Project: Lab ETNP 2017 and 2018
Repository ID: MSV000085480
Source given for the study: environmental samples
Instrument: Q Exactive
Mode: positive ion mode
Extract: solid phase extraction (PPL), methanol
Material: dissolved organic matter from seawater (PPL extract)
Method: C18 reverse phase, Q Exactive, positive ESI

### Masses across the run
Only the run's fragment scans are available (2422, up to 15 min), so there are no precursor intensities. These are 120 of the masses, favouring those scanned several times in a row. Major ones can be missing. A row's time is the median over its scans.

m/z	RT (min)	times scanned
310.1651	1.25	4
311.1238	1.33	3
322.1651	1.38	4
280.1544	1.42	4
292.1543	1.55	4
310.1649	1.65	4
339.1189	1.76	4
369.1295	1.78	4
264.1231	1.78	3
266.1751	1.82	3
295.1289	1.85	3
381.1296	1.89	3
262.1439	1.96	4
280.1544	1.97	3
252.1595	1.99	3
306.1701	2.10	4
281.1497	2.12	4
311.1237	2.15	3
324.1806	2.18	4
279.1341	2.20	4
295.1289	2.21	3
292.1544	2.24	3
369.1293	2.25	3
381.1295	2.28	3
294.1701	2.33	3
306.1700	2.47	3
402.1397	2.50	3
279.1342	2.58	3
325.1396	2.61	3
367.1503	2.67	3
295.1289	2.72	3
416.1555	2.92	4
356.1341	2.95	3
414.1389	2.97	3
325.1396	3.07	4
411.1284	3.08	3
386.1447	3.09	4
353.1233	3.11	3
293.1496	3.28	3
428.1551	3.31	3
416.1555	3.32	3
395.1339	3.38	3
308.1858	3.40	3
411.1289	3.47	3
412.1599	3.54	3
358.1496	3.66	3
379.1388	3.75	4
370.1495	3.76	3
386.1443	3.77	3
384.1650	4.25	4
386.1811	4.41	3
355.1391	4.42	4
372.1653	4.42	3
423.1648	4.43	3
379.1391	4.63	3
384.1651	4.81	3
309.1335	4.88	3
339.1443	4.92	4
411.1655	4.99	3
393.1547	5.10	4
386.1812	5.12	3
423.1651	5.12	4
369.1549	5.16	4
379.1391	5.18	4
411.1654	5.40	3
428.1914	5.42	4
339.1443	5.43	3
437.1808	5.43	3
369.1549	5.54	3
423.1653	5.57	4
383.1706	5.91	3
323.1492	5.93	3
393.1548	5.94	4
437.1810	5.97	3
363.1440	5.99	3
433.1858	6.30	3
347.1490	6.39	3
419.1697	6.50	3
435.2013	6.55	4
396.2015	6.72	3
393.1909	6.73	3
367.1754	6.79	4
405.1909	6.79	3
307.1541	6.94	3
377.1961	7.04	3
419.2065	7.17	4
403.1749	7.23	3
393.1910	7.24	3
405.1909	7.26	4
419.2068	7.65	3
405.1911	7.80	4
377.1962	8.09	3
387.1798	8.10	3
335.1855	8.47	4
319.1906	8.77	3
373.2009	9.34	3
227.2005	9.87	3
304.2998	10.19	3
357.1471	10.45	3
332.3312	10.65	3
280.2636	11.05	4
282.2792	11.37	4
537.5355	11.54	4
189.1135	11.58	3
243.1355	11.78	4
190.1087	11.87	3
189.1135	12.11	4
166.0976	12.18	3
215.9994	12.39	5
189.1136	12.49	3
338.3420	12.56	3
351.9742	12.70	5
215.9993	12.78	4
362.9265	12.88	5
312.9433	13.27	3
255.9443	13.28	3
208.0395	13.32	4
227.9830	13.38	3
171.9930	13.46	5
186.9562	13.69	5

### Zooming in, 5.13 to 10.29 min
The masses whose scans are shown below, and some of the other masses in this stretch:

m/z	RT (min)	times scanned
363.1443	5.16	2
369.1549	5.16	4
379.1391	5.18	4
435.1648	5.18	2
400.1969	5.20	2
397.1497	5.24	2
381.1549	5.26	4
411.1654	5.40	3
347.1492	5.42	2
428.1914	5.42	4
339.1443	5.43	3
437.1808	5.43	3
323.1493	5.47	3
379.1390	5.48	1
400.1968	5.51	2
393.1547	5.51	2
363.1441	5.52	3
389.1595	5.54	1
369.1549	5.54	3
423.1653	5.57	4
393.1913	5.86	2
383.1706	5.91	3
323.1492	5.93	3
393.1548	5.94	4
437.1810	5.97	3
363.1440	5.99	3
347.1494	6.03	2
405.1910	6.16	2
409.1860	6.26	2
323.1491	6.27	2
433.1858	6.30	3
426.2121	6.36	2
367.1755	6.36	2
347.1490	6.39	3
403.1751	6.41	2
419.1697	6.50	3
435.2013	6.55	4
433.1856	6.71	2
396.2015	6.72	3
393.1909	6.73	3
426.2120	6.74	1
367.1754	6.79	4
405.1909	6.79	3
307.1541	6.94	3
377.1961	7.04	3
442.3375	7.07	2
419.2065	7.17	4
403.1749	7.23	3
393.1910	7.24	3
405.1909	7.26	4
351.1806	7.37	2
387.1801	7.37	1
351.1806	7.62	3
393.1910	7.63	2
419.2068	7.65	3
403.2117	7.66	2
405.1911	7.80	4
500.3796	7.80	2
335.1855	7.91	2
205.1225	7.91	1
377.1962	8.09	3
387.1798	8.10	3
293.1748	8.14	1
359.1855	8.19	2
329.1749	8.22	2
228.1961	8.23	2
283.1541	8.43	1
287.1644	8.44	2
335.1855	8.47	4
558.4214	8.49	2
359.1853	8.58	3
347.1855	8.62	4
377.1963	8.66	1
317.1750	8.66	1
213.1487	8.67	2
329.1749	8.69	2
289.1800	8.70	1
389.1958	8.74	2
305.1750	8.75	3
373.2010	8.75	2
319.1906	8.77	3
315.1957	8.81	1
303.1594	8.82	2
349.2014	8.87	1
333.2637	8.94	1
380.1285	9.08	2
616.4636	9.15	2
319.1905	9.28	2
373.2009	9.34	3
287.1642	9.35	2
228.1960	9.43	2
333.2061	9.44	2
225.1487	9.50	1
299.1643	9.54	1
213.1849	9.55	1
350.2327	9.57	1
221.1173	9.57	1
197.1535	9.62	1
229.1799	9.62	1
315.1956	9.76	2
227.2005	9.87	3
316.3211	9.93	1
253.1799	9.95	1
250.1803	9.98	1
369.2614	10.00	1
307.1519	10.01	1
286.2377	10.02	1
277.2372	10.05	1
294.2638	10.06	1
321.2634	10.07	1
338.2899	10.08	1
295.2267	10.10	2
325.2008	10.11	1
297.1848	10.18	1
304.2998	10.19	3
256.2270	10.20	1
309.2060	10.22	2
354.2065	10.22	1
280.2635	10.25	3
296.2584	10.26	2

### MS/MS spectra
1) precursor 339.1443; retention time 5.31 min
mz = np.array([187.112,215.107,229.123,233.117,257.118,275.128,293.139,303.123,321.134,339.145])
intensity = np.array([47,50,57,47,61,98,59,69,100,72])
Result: C17H23O7+; most likely C17H22O7 as [M+H]+. No structure assigned. Confidence 0.97.
Peak assignments:
  187.112 = C13H15O+
  215.107 = C14H15O2+
  229.123 = C15H17O2+
  233.117 = C14H17O3+
  257.118 = C16H17O3+
  275.128 = C16H19O4+ (CH2O2 + H2O lost)
  293.139 = C16H21O5+ (CH2O2 lost)
  303.123 = C17H19O5+ (2 H2O lost)
  321.134 = C17H21O6+ (H2O lost)
  339.145 = C17H23O7+ precursor

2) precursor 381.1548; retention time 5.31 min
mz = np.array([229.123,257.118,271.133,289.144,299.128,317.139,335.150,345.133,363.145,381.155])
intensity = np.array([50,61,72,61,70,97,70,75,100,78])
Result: The ion is C19H25O8+. Confidence 1.00.
Peak assignments:
  229.123 = C15H17O2+
  257.118 = C16H17O3+
  271.133 = C17H19O3+
  289.144 = C17H21O4+ (C2H4O4 lost)
  299.128 = C18H19O4+
  317.139 = C18H21O5+ (CH2O2 + H2O lost)
  335.150 = C18H23O6+ (CH2O2 lost)
  345.133 = C19H21O6+ (2 H2O lost)
  363.145 = C19H23O7+ (H2O lost)
  381.155 = C19H25O8+ precursor

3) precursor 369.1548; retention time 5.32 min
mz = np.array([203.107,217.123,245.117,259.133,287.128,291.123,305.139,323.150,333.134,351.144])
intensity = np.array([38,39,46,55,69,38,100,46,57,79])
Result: The ion is C18H25O8+. Confidence 1.00.
Peak assignments:
  203.107 = C13H15O2+
  217.123 = C14H17O2+
  245.117 = C15H17O3+
  259.133 = C16H19O3+
  287.128 = C17H19O4+
  291.123 = C16H19O5+ (C2H6O3 lost)
  305.139 = C17H21O5+ (CH2O2 + H2O lost)
  323.150 = C17H23O6+ (CH2O2 lost)
  333.134 = C18H21O6+ (2 H2O lost)
  351.144 = C18H23O7+ (H2O lost)

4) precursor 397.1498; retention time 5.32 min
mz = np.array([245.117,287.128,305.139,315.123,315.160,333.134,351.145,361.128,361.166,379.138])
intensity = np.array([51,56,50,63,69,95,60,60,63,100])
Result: C19H25O9+; most likely C19H24O9 as [M+H]+. No structure assigned. Confidence 0.74.
Peak assignments:
  245.117 = C15H17O3+
  287.128 = C17H19O4+
  305.139 = C17H21O5+ (C2H4O4 lost)
  315.123 = C18H19O5+
  333.134 = C18H21O6+ (CH2O2 + H2O lost)
  351.145 = C18H23O7+ (CH2O2 lost)
  361.128 = C19H21O7+ (2 H2O lost)
  379.138 = C19H23O8+ (H2O lost)

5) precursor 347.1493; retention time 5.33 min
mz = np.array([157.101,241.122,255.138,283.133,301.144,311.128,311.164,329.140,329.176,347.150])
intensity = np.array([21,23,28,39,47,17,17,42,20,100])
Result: The ion is C19H23O6+. Confidence 1.00.
Peak assignments:
  157.101 = C12H13+
  241.122 = C16H17O2+
  255.138 = C17H19O2+ (C2H4O4 lost)
  283.133 = C18H19O3+ (CH2O2 + H2O lost)
  301.144 = C18H21O4+ (CH2O2 lost)
  311.128 = C19H19O4+ (2 H2O lost)
  329.140 = C19H21O5+ (H2O lost)
  347.150 = C19H23O6+ precursor

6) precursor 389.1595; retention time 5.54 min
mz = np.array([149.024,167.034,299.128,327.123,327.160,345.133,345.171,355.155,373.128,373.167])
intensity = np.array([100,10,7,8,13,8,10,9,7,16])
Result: Ion formula probably C21H25O7+. Another ion of the same compound would help confirm this. Confidence 0.63.
Peak assignments:
  149.024 = C8H5O3+
  167.034 = C8H7O4+
  299.128 = C18H19O4+ (C3H6O3 lost)
  327.123 = C19H19O5+ (C2H6O2 lost)
  327.160 = C20H23O4+ (CH2O3 lost)
  345.133 = C19H21O6+ (C2H4O lost)
  345.171 = C20H25O5+ (CO2 lost)
  373.128 = C20H21O7+ (CH4 lost)

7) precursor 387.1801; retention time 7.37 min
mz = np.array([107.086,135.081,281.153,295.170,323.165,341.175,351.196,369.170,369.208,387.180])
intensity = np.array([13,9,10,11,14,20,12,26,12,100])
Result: The ion is C22H27O6+. Confidence 1.00.
Peak assignments:
  107.086 = C8H11+
  135.081 = C9H11O+
  281.153 = C19H21O2+
  295.170 = C20H23O2+ (C2H4O4 lost)
  323.165 = C21H23O3+ (CH2O2 + H2O lost)
  341.175 = C21H25O4+ (CH2O2 lost)
  369.170 = C22H25O5+ (H2O lost)
  387.180 = C22H27O6+ precursor

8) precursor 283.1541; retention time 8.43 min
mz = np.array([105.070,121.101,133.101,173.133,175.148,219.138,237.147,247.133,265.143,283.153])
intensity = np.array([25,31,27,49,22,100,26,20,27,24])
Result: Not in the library, but it fragments like a known compound (CC(C(=O)O)=C1CCC2(C)CCC(=O)C(C)C2C1=O) offset by +18.0106 = +H2O. (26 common, 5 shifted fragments) That gives C15H23O5+. The formula is firmer than the structure.
Peak assignments:
  105.070 = C8H9+
  121.101 = C9H13+
  133.101 = C10H13+
  173.133 = C13H17+
  219.138 = C14H19O2+ (CH2O2 + H2O lost)
  247.133 = C15H19O3+ (2 H2O lost)
  265.143 = C15H21O4+ (H2O lost)
  283.153 = C15H23O5+ precursor

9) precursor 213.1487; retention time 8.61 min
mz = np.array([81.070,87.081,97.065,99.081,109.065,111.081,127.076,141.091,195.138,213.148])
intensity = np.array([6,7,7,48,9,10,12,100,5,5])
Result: The ion is C12H21O3+. Confidence 1.00.
Peak assignments:
  81.070 = C6H9+
  87.081 = C5H11O+
  97.065 = C6H9O+
  99.081 = C6H11O+
  109.065 = C7H9O+
  111.081 = C7H11O+
  127.076 = C7H11O2+ (C5H10O lost)
  141.091 = C8H13O2+ (C4H8O lost)
  195.138 = C12H19O2+ (H2O lost)
  213.148 = C12H21O3+ precursor

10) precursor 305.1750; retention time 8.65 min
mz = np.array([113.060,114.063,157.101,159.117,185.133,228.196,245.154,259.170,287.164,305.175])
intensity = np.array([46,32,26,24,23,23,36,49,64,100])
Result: The ion is C18H25O4+. Confidence 1.00.
Peak assignments:
  113.060 = C6H9O2+
  157.101 = C12H13+
  159.117 = C12H15+
  185.133 = C14H17+
  245.154 = C16H21O2+ (C2H4O2 lost)
  259.170 = C17H23O2+ (CH2O2 lost)
  287.164 = C18H23O3+ (H2O lost)
  305.175 = C18H25O4+ precursor

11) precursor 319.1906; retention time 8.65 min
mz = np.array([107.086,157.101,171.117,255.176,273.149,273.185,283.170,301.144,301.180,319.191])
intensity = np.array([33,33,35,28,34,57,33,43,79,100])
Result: The ion is C19H27O4+. Confidence 1.00.
Peak assignments:
  107.086 = C8H11+
  157.101 = C12H13+
  171.117 = C13H15+
  273.149 = C17H21O3+ (C2H6O lost)
  273.185 = C18H25O2+ (CH2O2 lost)
  283.170 = C19H23O2+ (2 H2O lost)
  301.180 = C19H25O3+ (H2O lost)
  319.191 = C19H27O4+ precursor

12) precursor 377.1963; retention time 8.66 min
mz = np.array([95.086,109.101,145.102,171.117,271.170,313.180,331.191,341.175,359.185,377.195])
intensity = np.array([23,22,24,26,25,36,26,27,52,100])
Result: The ion is C21H29O6+. Confidence 1.00.
Peak assignments:
  95.086 = C7H11+
  109.101 = C8H13+
  145.102 = C11H13+
  171.117 = C13H15+
  271.170 = C18H23O2+
  313.180 = C20H25O3+ (CH2O2 + H2O lost)
  331.191 = C20H27O4+ (CH2O2 lost)
  341.175 = C21H25O4+ (2 H2O lost)
  359.185 = C21H27O5+ (H2O lost)
  377.195 = C21H29O6+ precursor

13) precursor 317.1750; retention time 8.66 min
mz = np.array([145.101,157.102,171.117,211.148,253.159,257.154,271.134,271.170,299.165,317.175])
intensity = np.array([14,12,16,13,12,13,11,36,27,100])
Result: The ion is C19H25O4+. Confidence 1.00.
Peak assignments:
  145.101 = C11H13+
  157.102 = C12H13+
  171.117 = C13H15+
  211.148 = C16H19+
  253.159 = C18H21O+ (CH2O2 + H2O lost)
  257.154 = C17H21O2+ (C2H4O2 lost)
  271.170 = C18H23O2+ (CH2O2 lost)
  299.165 = C19H23O3+ (H2O lost)
  317.175 = C19H25O4+ precursor

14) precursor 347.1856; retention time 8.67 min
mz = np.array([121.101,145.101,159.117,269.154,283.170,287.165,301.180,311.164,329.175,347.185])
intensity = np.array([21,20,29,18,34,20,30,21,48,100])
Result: The ion is C20H27O5+. Confidence 1.00.
Peak assignments:
  121.101 = C9H13+
  145.101 = C11H13+
  159.117 = C12H15+
  269.154 = C18H21O2+ (C2H6O3 lost)
  283.170 = C19H23O2+ (CH2O2 + H2O lost)
  287.165 = C18H23O3+ (C2H4O2 lost)
  301.180 = C19H25O3+ (CH2O2 lost)
  311.164 = C20H23O3+ (2 H2O lost)
  329.175 = C20H25O4+ (H2O lost)
  347.185 = C20H27O5+ precursor

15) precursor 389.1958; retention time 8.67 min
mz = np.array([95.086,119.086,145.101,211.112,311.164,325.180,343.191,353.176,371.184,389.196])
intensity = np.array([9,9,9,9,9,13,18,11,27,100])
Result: The ion is C22H29O6+. Confidence 1.00.
Peak assignments:
  95.086 = C7H11+
  119.086 = C9H11+
  145.101 = C11H13+
  211.112 = C15H15O+
  311.164 = C20H23O3+ (C2H6O3 lost)
  325.180 = C21H25O3+ (CH2O2 + H2O lost)
  343.191 = C21H27O4+ (CH2O2 lost)
  353.176 = C22H25O4+ (2 H2O lost)
  371.184 = C22H27O5+ (H2O lost)
  389.196 = C22H29O6+ precursor

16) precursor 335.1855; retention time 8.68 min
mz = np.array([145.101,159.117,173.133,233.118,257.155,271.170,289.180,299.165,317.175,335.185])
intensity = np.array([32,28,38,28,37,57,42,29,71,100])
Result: The ion is C19H27O5+. Confidence 0.99.
Peak assignments:
  145.101 = C11H13+
  159.117 = C12H15+
  173.133 = C13H17+
  233.118 = C14H17O3+
  257.155 = C17H21O2+ (C2H6O3 lost)
  271.170 = C18H23O2+ (CH2O2 + H2O lost)
  289.180 = C18H25O3+ (CH2O2 lost)
  299.165 = C19H23O3+ (2 H2O lost)
  317.175 = C19H25O4+ (H2O lost)
  335.185 = C19H27O5+ precursor

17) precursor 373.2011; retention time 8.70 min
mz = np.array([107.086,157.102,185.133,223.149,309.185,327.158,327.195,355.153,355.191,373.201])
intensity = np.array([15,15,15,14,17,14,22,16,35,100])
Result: The ion is C22H29O5+. Confidence 0.99.
Peak assignments:
  107.086 = C8H11+
  157.102 = C12H13+
  185.133 = C14H17+
  309.185 = C21H25O2+ (CH2O2 + H2O lost)
  327.158 = C20H23O4+ (C2H6O lost)
  327.195 = C21H27O3+ (CH2O2 lost)
  355.191 = C22H27O4+ (H2O lost)
  373.201 = C22H29O5+ precursor

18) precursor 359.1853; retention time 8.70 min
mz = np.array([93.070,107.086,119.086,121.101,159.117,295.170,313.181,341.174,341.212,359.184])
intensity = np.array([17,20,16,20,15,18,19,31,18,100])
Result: The ion is C21H27O5+. Confidence 1.00.
Peak assignments:
  93.070 = C7H9+
  107.086 = C8H11+
  119.086 = C9H11+
  121.101 = C9H13+
  159.117 = C12H15+
  295.170 = C20H23O2+ (CH2O2 + H2O lost)
  313.181 = C20H25O3+ (CH2O2 lost)
  341.174 = C21H25O4+ (H2O lost)
  359.184 = C21H27O5+ precursor

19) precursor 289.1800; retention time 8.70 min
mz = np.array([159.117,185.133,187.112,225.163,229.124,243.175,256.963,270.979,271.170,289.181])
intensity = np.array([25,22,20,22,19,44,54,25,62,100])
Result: The ion is C18H25O3+. Confidence 1.00.
Peak assignments:
  159.117 = C12H15+
  185.133 = C14H17+
  187.112 = C13H15O+
  225.163 = C17H21+ (CH2O2 + H2O lost)
  243.175 = C17H23O+ (CH2O2 lost)
  271.170 = C18H23O2+ (H2O lost)
  289.181 = C18H25O3+ precursor

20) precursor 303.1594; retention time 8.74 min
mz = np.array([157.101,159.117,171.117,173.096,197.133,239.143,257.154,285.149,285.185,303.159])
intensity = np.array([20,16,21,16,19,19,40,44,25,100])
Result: The ion is C18H23O4+. Confidence 1.00.
Peak assignments:
  157.101 = C12H13+
  159.117 = C12H15+
  171.117 = C13H15+
  173.096 = C12H13O+
  197.133 = C15H17+
  239.143 = C17H19O+ (CH2O2 + H2O lost)
  257.154 = C17H21O2+ (CH2O2 lost)
  285.149 = C18H21O3+ (H2O lost)
  303.159 = C18H23O4+ precursor

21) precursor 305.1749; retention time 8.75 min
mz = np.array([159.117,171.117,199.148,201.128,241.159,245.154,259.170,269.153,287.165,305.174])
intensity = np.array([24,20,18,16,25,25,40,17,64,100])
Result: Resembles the [M+H]+ spectrum of Psilostachyin B (C=C1C(=O)OC2C1CCC(C)=C1CCC(=O)OC12C, m/z 263.1278); the precursor differs by +C3H6. (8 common, 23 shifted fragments) Ion C18H25O4+, neutral C18H24O4. The link is tentative.
Peak assignments:
  159.117 = C12H15+
  171.117 = C13H15+
  199.148 = C15H19+
  201.128 = C14H17O+
  241.159 = C17H21O+ (CH2O2 + H2O lost)
  245.154 = C16H21O2+ (C2H4O2 lost)
  259.170 = C17H23O2+ (CH2O2 lost)
  269.153 = C18H21O2+ (2 H2O lost)
  287.165 = C18H23O3+ (H2O lost)
  305.174 = C18H25O4+ precursor

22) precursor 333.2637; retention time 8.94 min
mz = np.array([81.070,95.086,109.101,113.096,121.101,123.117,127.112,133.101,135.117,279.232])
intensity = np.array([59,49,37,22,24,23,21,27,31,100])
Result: The ion is C18H37O5+. Confidence 1.00. Likely class: Fatty Acyls.
Peak assignments:
  81.070 = C6H9+
  95.086 = C7H11+
  109.101 = C8H13+
  113.096 = C7H13O+
  121.101 = C9H13+
  123.117 = C9H15+
  127.112 = C8H15O+
  133.101 = C10H13+
  135.117 = C10H15+
  279.232 = C18H31O2+ (3 H2O lost)

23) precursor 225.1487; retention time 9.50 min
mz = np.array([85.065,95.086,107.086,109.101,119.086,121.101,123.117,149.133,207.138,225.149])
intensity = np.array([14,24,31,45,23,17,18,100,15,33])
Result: The ion is C13H21O3+. Confidence 1.00.
Peak assignments:
  85.065 = C5H9O+
  95.086 = C7H11+
  107.086 = C8H11+
  109.101 = C8H13+
  119.086 = C9H11+
  121.101 = C9H13+
  123.117 = C9H15+
  149.133 = C11H17+ (C2H4O3 lost)
  207.138 = C13H19O2+ (H2O lost)
  225.149 = C13H21O3+ precursor

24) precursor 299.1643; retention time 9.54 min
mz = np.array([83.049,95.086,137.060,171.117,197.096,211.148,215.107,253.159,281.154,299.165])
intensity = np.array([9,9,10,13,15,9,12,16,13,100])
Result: The ion is C19H23O3+. Confidence 1.00.
Peak assignments:
  83.049 = C5H7O+
  95.086 = C7H11+
  137.060 = C8H9O2+
  171.117 = C13H15+
  197.096 = C14H13O+
  211.148 = C16H19+ (C3H4O3 lost)
  215.107 = C14H15O2+ (C5H8O lost)
  253.159 = C18H21O+ (CH2O2 lost)
  281.154 = C19H21O2+ (H2O lost)
  299.165 = C19H23O3+ precursor

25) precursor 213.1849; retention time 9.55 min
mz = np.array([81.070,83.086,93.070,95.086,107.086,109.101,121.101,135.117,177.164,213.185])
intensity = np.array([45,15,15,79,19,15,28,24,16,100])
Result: C13H25O2+; most likely C13H24O2 as [M+H]+. No structure assigned. Confidence 0.89.
Peak assignments:
  81.070 = C6H9+
  83.086 = C6H11+
  93.070 = C7H9+
  95.086 = C7H11+
  107.086 = C8H11+
  109.101 = C8H13+
  135.117 = C10H15+
  177.164 = C13H21+ (2 H2O lost)
  213.185 = C13H25O2+ precursor

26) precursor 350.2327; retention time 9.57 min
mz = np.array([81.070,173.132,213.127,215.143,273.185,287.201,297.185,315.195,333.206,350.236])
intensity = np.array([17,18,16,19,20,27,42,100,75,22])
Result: The ion is C20H32NO4+. Confidence 1.00.
Peak assignments:
  81.070 = C6H9+
  173.132 = C13H17+
  215.143 = C15H19O+
  273.185 = C18H25O2+ (C2H7NO2 lost)
  287.201 = C19H27O2+ (CH5NO2 lost)
  297.185 = C20H25O2+ (2 H2O + NH3 lost)
  315.195 = C20H27O3+ (H2O + NH3 lost)
  333.206 = C20H29O4+ (NH3 lost)
  350.236 = C20H32NO4+ precursor

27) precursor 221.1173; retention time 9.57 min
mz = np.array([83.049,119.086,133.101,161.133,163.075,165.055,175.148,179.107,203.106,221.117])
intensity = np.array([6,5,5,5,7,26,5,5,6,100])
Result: The ion is C13H17O3+. Confidence 1.00.
Peak assignments:
  83.049 = C5H7O+
  119.086 = C9H11+
  133.101 = C10H13+ (C3H4O3 lost)
  163.075 = C10H11O2+ (C3H6O lost)
  165.055 = C9H9O3+ (C4H8 lost)
  179.107 = C11H15O2+ (C2H2O lost)
  203.106 = C13H15O2+ (H2O lost)
  221.117 = C13H17O3+ precursor

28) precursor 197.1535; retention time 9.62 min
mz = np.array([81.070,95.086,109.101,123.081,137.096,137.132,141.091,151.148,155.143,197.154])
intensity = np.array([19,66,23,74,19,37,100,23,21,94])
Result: The ion is C12H21O2+. Confidence 1.00.
Peak assignments:
  81.070 = C6H9+
  95.086 = C7H11+
  109.101 = C8H13+ (C4H8O2 lost)
  123.081 = C8H11O+ (C4H10O lost)
  137.096 = C9H13O+ (C3H8O lost)
  137.132 = C10H17+ (C2H4O2 lost)
  141.091 = C8H13O2+ (C4H8 lost)
  151.148 = C11H19+ (CH2O2 lost)
  155.143 = C10H19O+ (C2H2O lost)
  197.154 = C12H21O2+ precursor

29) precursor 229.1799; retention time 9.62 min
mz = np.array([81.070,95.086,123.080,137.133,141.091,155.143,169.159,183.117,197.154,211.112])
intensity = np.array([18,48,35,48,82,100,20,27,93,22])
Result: C13H25O3+; most likely C13H24O3 as [M+H]+. No structure assigned. Confidence 0.95.
Peak assignments:
  81.070 = C6H9+
  95.086 = C7H11+
  123.080 = C8H11O+
  137.133 = C10H17+ (C3H8O3 lost)
  141.091 = C8H13O2+ (C5H12O lost)
  155.143 = C10H19O+ (C3H6O2 lost)
  169.159 = C11H21O+ (C2H4O2 lost)
  197.154 = C12H21O2+ (CH4O lost)

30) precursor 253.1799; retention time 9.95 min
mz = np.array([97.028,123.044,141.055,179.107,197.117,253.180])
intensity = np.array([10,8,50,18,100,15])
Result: C15H25O3+; most likely C15H24O3 as [M+H]+. No structure assigned. Confidence 0.94.
Possible structures for C15H24O3 [M+H]+ (probability):
  5,7-ditert-butyl-8-oxabicyclo[3.2.1]octane-3,6-dione, CC(C)(C)C1C(=O)C2(C(C)(C)C)CC(=O)CC1O2: 0.09
  CC(C)(C)CC(=O)C=CC=CC(=O)OC(C)(C)C (in silico): 0.04
  none of these: 0.87
Peak assignments:
  97.028 = C5H5O2+
  123.044 = C7H7O2+
  141.055 = C7H9O3+
  179.107 = C11H15O2+ (C4H10O lost)
  197.117 = C11H17O3+ (C4H8 lost)
  253.180 = C15H25O3+ precursor

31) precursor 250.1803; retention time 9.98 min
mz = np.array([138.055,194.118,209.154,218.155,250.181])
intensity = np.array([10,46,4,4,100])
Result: C15H24NO2+; most likely C15H23NO2 as [M+H]+. No structure assigned. Confidence 0.93. Likely class: Benzene and substituted derivatives.
Possible structures for C15H23NO2 [M+H]+ (probability):
  2,6-ditert-butyl-4-[(E)-hydroxyiminomethyl]phenol, CC(C)(C)c1cc(C=NO)cc(C(C)(C)C)c1O: 0.11
  none of these: 0.89
Peak assignments:
  138.055 = C7H8NO2+
  194.118 = C11H16NO2+ (C4H8 lost)
  209.154 = C13H21O2+ (C2H3N lost)
  218.155 = C14H20NO+ (CH4O lost)
  250.181 = C15H24NO2+ precursor

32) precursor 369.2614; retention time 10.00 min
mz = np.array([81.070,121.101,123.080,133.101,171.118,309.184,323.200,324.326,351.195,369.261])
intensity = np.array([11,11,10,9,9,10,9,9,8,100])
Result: C19H38NaO5+; most likely C19H38O5 as [M+Na]+. No structure assigned. Confidence 0.91. Likely class: Fatty Acyls. Another ion of the same compound would help confirm this.
Peak assignments:
  81.070 = C6H9+
  121.101 = C9H13+
  123.080 = C8H11O+
  133.101 = C10H13+
  171.118 = C13H15+
  369.261 = C19H38NaO5+ precursor

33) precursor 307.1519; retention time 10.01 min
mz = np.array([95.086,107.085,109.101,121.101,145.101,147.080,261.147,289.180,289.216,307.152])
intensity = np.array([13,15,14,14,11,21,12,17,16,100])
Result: C15H24NaO5+; most likely C15H24O5 as [M+Na]+. No structure assigned. Confidence 0.94.
Possible structures for C15H24O5 [M+Na]+ (probability):
  CC1CCC2C(C)C(O)OC3OCC4(C)CC1C32OO4: 0.09
  Dihydroartemisinin, CC1CCC2C(C)C(O)OC3OC4(C)CCC1C32OO4: 0.06
  none of these: 0.85
Peak assignments:
  95.086 = C7H11+
  107.085 = C8H11+
  109.101 = C8H13+
  121.101 = C9H13+
  145.101 = C11H13+
  147.080 = C10H11O+
  261.147 = C14H22NaO3+ (CH2O2 lost)
  307.152 = C15H24NaO5+ precursor

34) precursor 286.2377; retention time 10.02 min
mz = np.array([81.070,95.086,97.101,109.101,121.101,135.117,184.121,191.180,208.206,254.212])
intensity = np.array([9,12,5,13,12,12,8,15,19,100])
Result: C16H32NO3+; most likely C16H31NO3 as [M+H]+. No structure assigned. Confidence 0.98.
Peak assignments:
  81.070 = C6H9+
  95.086 = C7H11+
  97.101 = C7H13+
  109.101 = C8H13+
  121.101 = C9H13+
  135.117 = C10H15+
  191.180 = C14H23+
  208.206 = C14H26N+ (C2H6O3 lost)
  254.212 = C15H28NO2+ (CH4O lost)

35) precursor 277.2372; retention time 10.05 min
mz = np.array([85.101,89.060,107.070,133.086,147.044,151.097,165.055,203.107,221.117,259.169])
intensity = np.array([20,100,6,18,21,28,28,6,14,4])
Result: Tentatively 2-[2-(2-nonoxyethoxy)ethoxy]ethanol, CCCCCCCCCOCCOCCOCCO (C15H32O4, [M+H]+). Confidence 0.62. Likely class: Organooxygen compounds.
Possible structures for C15H32O4 [M+H]+ (probability):
  2-[2-(2-nonoxyethoxy)ethoxy]ethanol, CCCCCCCCCOCCOCCOCCO: 0.62
  none of these: 0.38
Peak assignments:
  85.101 = C6H13+
  107.070 = C4H11O3+
  151.097 = C6H15O4+

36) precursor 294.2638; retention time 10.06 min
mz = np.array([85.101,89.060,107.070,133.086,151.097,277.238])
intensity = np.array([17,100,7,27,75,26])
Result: Comes out with scan 35, and together they fit one molecule, C15H32O4, as [M+H]+ there and [M+NH4]+ here. So this ion is probably C15H36NO4+.
Possible structures for C15H32O4 [M+NH4]+ (probability):
  2-[2-(2-nonoxyethoxy)ethoxy]ethanol, CCCCCCCCCOCCOCCOCCO: 0.45
  2-[2-[2-(7-methyloctoxy)ethoxy]ethoxy]ethanol, CC(C)CCCCCCOCCOCCOCCO: 0.04
  none of these: 0.51
Peak assignments:
  85.101 = C6H13+
  107.070 = C4H11O3+
  151.097 = C6H15O4+
  277.238 = C15H33O4+ (NH3 lost)

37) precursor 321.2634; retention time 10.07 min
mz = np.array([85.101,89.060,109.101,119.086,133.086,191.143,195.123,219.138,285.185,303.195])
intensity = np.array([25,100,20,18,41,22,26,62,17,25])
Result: C17H37O5+; most likely C17H36O5 as [M+H]+. No structure assigned. Confidence 0.97. Likely class: Organooxygen compounds.
Possible structures for C17H36O5 [M+H]+ (probability):
  2-[2-[2-(2-nonoxyethoxy)ethoxy]ethoxy]ethanol, CCCCCCCCCOCCOCCOCCOCCO: 0.27
  none of these: 0.73
Peak assignments:
  85.101 = C6H13+
  109.101 = C8H13+
  119.086 = C9H11+
  195.123 = C8H19O5+

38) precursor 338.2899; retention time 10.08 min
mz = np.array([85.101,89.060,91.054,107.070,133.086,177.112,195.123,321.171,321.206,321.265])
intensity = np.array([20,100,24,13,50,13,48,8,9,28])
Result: Appears at about the same time as scan 37, and the two masses fit one molecule, C17H36O5, as [M+H]+ there and [M+NH4]+ here. That would make the ion C17H40NO5+.
Possible structures for C17H36O5 [M+NH4]+ (probability):
  2-[2-[2-(2-nonoxyethoxy)ethoxy]ethoxy]ethanol, CCCCCCCCCOCCOCCOCCOCCO: 0.34
  2-[2-[2-[2-(7-methyloctoxy)ethoxy]ethoxy]ethoxy]ethanol, CC(C)CCCCCCOCCOCCOCCOCCO: 0.06
  none of these: 0.60
Peak assignments:
  85.101 = C6H13+
  91.054 = C7H7+
  107.070 = C4H11O3+
  195.123 = C8H19O5+
  321.265 = C17H37O5+ (NH3 lost)

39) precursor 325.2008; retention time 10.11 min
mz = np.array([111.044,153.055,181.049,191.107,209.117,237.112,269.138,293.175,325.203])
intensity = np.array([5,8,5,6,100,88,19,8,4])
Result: Ion formula probably C18H29O5+. Confidence 0.84.
Peak assignments:
  111.044 = C6H7O2+
  153.055 = C8H9O3+
  181.049 = C9H9O4+
  191.107 = C12H15O2+
  209.117 = C12H17O3+
  237.112 = C13H17O4+ (C5H12O lost)
  269.138 = C14H21O5+ (C4H8 lost)
  293.175 = C17H25O4+ (CH4O lost)
  325.203 = C18H29O5+ precursor

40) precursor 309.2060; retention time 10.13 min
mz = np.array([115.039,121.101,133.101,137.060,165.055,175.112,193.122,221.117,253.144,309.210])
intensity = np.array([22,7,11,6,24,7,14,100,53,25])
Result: The ion is C18H29O4+. Confidence 1.00.
Peak assignments:
  115.039 = C5H7O3+
  121.101 = C9H13+
  133.101 = C10H13+
  137.060 = C8H9O2+
  165.055 = C9H9O3+
  175.112 = C12H15O+
  193.122 = C12H17O2+
  221.117 = C13H17O3+ (C5H12O lost)
  253.144 = C14H21O4+ (C4H8 lost)
  309.210 = C18H29O4+ precursor

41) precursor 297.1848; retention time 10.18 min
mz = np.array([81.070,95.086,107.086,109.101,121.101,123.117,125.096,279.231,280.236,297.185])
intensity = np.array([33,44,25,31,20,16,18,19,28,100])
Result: The ion is C20H25O2+. Confidence 1.00.
Peak assignments:
  81.070 = C6H9+
  95.086 = C7H11+
  107.086 = C8H11+
  109.101 = C8H13+
  121.101 = C9H13+
  123.117 = C9H15+
  125.096 = C8H13O+
  297.185 = C20H25O2+ precursor

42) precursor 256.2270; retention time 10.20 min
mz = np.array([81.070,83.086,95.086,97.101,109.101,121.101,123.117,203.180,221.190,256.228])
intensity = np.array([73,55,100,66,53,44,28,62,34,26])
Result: The ion is C15H30NO2+. Confidence 0.99.
Peak assignments:
  81.070 = C6H9+
  83.086 = C6H11+
  95.086 = C7H11+
  97.101 = C7H13+
  109.101 = C8H13+
  121.101 = C9H13+
  123.117 = C9H15+
  203.180 = C15H23+ (2 H2O + NH3 lost)
  221.190 = C15H25O+ (H2O + NH3 lost)
  256.228 = C15H30NO2+ precursor

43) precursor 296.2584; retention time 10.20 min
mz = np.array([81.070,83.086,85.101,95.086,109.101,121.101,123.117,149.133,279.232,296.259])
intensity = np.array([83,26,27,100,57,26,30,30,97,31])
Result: The ion is C18H34NO2+. Confidence 1.00.
Peak assignments:
  81.070 = C6H9+
  83.086 = C6H11+
  85.101 = C6H13+
  95.086 = C7H11+
  109.101 = C8H13+
  121.101 = C9H13+
  123.117 = C9H15+
  149.133 = C11H17+
  279.232 = C18H31O2+ (NH3 lost)
  296.259 = C18H34NO2+ precursor

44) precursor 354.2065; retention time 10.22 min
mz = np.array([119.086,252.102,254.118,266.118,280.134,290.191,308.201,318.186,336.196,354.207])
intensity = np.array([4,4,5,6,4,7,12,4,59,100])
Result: The ion is C22H28NO3+. Confidence 1.00.
Peak assignments:
  119.086 = C9H11+
  252.102 = C16H14NO2+
  254.118 = C16H16NO2+
  266.118 = C17H16NO2+ (C5H12O lost)
  280.134 = C18H18NO2+ (C4H10O lost)
  290.191 = C21H24N+ (CH2O2 + H2O lost)
  308.201 = C21H26NO+ (CH2O2 lost)
  318.186 = C22H24NO+ (2 H2O lost)
  336.196 = C22H26NO2+ (H2O lost)
  354.207 = C22H28NO3+ precursor

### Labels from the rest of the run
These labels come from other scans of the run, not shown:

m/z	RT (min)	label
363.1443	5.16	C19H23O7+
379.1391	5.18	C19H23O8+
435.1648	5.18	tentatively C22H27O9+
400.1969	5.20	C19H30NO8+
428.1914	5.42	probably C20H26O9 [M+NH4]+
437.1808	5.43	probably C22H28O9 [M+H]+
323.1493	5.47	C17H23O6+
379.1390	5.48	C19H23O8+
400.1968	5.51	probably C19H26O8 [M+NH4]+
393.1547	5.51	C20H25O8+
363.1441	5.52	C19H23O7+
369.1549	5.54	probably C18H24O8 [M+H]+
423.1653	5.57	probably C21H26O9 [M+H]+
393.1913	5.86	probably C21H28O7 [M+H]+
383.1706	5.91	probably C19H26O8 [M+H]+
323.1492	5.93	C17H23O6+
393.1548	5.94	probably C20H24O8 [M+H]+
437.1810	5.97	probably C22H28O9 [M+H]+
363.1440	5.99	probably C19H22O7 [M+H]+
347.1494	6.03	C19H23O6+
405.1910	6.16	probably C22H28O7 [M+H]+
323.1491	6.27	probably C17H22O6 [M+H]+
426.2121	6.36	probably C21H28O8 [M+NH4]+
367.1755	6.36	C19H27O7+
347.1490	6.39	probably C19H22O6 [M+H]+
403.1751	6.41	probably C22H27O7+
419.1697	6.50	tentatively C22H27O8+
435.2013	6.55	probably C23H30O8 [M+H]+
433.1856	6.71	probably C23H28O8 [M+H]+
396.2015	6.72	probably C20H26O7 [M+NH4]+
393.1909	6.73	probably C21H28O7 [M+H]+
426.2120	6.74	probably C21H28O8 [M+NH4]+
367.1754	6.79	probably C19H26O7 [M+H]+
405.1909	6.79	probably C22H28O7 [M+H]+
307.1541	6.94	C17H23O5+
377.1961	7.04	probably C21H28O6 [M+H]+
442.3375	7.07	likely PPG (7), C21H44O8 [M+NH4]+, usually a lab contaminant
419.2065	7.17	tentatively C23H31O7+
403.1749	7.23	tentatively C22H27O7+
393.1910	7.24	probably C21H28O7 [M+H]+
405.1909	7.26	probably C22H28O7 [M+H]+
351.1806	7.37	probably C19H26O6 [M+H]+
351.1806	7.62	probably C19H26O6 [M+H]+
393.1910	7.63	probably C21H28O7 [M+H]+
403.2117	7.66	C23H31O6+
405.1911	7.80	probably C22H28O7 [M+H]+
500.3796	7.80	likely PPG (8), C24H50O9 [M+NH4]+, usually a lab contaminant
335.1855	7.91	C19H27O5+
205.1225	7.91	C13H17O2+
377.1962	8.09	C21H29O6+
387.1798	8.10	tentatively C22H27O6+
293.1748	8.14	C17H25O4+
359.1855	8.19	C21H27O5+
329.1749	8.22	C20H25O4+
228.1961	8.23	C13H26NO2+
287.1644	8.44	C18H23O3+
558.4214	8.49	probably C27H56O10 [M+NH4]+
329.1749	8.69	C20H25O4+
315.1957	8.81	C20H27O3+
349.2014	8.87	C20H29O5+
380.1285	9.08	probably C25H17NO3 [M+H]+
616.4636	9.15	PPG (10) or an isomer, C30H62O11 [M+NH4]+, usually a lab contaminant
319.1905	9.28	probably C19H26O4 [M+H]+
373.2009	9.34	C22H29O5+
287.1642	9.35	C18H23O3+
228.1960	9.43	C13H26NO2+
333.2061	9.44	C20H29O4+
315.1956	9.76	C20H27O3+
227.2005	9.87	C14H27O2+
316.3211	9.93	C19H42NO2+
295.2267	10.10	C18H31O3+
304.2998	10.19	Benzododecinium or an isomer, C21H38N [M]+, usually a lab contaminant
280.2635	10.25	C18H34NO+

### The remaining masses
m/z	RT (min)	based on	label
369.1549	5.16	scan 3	C18H25O8+
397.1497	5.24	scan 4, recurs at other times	probably C19H24O9 [M+H]+ (perhaps background, or a peak's tail)
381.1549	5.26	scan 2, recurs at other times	C19H25O8+ (perhaps background, or a peak's tail)
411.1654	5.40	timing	probably [M+H]+ of the molecule that gives 428.1914 (C20H26O9)
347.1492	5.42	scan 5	C19H23O6+
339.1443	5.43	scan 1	probably C17H22O7 [M+H]+
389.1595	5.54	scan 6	tentatively C21H25O7+
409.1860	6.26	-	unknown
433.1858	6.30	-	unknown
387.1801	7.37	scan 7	C22H27O6+
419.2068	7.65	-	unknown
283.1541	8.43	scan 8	C15H23O5+
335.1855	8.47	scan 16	C19H27O5+
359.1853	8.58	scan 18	C21H27O5+
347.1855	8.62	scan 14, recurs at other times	C20H27O5+ (perhaps background, or a peak's tail)
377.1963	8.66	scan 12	C21H29O6+
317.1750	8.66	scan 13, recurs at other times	C19H25O4+ (perhaps background, or a peak's tail)
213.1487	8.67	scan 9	C12H21O3+
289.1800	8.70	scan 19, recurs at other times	C18H25O3+ (perhaps background, or a peak's tail)
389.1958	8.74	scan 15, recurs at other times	C22H29O6+ (perhaps background, or a peak's tail)
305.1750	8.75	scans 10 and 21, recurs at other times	probably C18H24O4 [M+H]+ (perhaps background, or a peak's tail)
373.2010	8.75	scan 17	C22H29O5+
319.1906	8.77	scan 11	C19H27O4+
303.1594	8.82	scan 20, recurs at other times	C18H23O4+ (perhaps background, or a peak's tail)
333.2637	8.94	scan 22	C18H37O5+
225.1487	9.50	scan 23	C13H21O3+
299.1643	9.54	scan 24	C19H23O3+
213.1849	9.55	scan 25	probably C13H24O2 [M+H]+
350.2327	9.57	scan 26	C20H32NO4+
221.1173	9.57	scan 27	C13H17O3+
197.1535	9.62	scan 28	C12H21O2+
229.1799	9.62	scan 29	probably C13H24O3 [M+H]+
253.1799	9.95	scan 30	probably C15H24O3 [M+H]+
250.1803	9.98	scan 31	probably C15H23NO2 [M+H]+
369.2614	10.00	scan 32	probably C19H38O5 [M+Na]+
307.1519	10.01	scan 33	probably C15H24O5 [M+Na]+
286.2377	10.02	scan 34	probably C16H31NO3 [M+H]+
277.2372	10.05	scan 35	tentatively 2-[2-(2-nonoxyethoxy)ethoxy]ethanol, C15H32O4 [M+H]+, usually a lab contaminant
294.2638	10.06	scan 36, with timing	probably [M+NH4]+ of the molecule that gives 277.2372 (tentatively 2-[2-(2-nonoxyethoxy)ethoxy]ethanol), usually a lab contaminant
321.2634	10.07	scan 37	probably C17H36O5 [M+H]+
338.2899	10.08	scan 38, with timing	probably [M+NH4]+ of the molecule that gives 321.2634 (C17H36O5)
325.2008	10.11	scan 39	tentatively C18H29O5+
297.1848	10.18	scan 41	C20H25O2+
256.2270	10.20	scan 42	C15H30NO2+
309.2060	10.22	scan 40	C18H29O4+
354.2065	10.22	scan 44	C22H28NO3+
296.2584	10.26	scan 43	C18H34NO2+

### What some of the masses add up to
- At 5.42 min, 2 masses probably come from one molecule, C20H26O9: 428.1914 [M+NH4]+ and 411.1654 [M+H]+.
- At 10.05 min, 2 masses probably come from one molecule, tentatively 2-[2-(2-nonoxyethoxy)ethoxy]ethanol (C15H32O4), usually a lab contaminant: 277.2372 [M+H]+ and 294.2638 [M+NH4]+.
- At 10.07 min, 2 masses probably come from one molecule, C17H36O5: 321.2634 [M+H]+ and 338.2899 [M+NH4]+.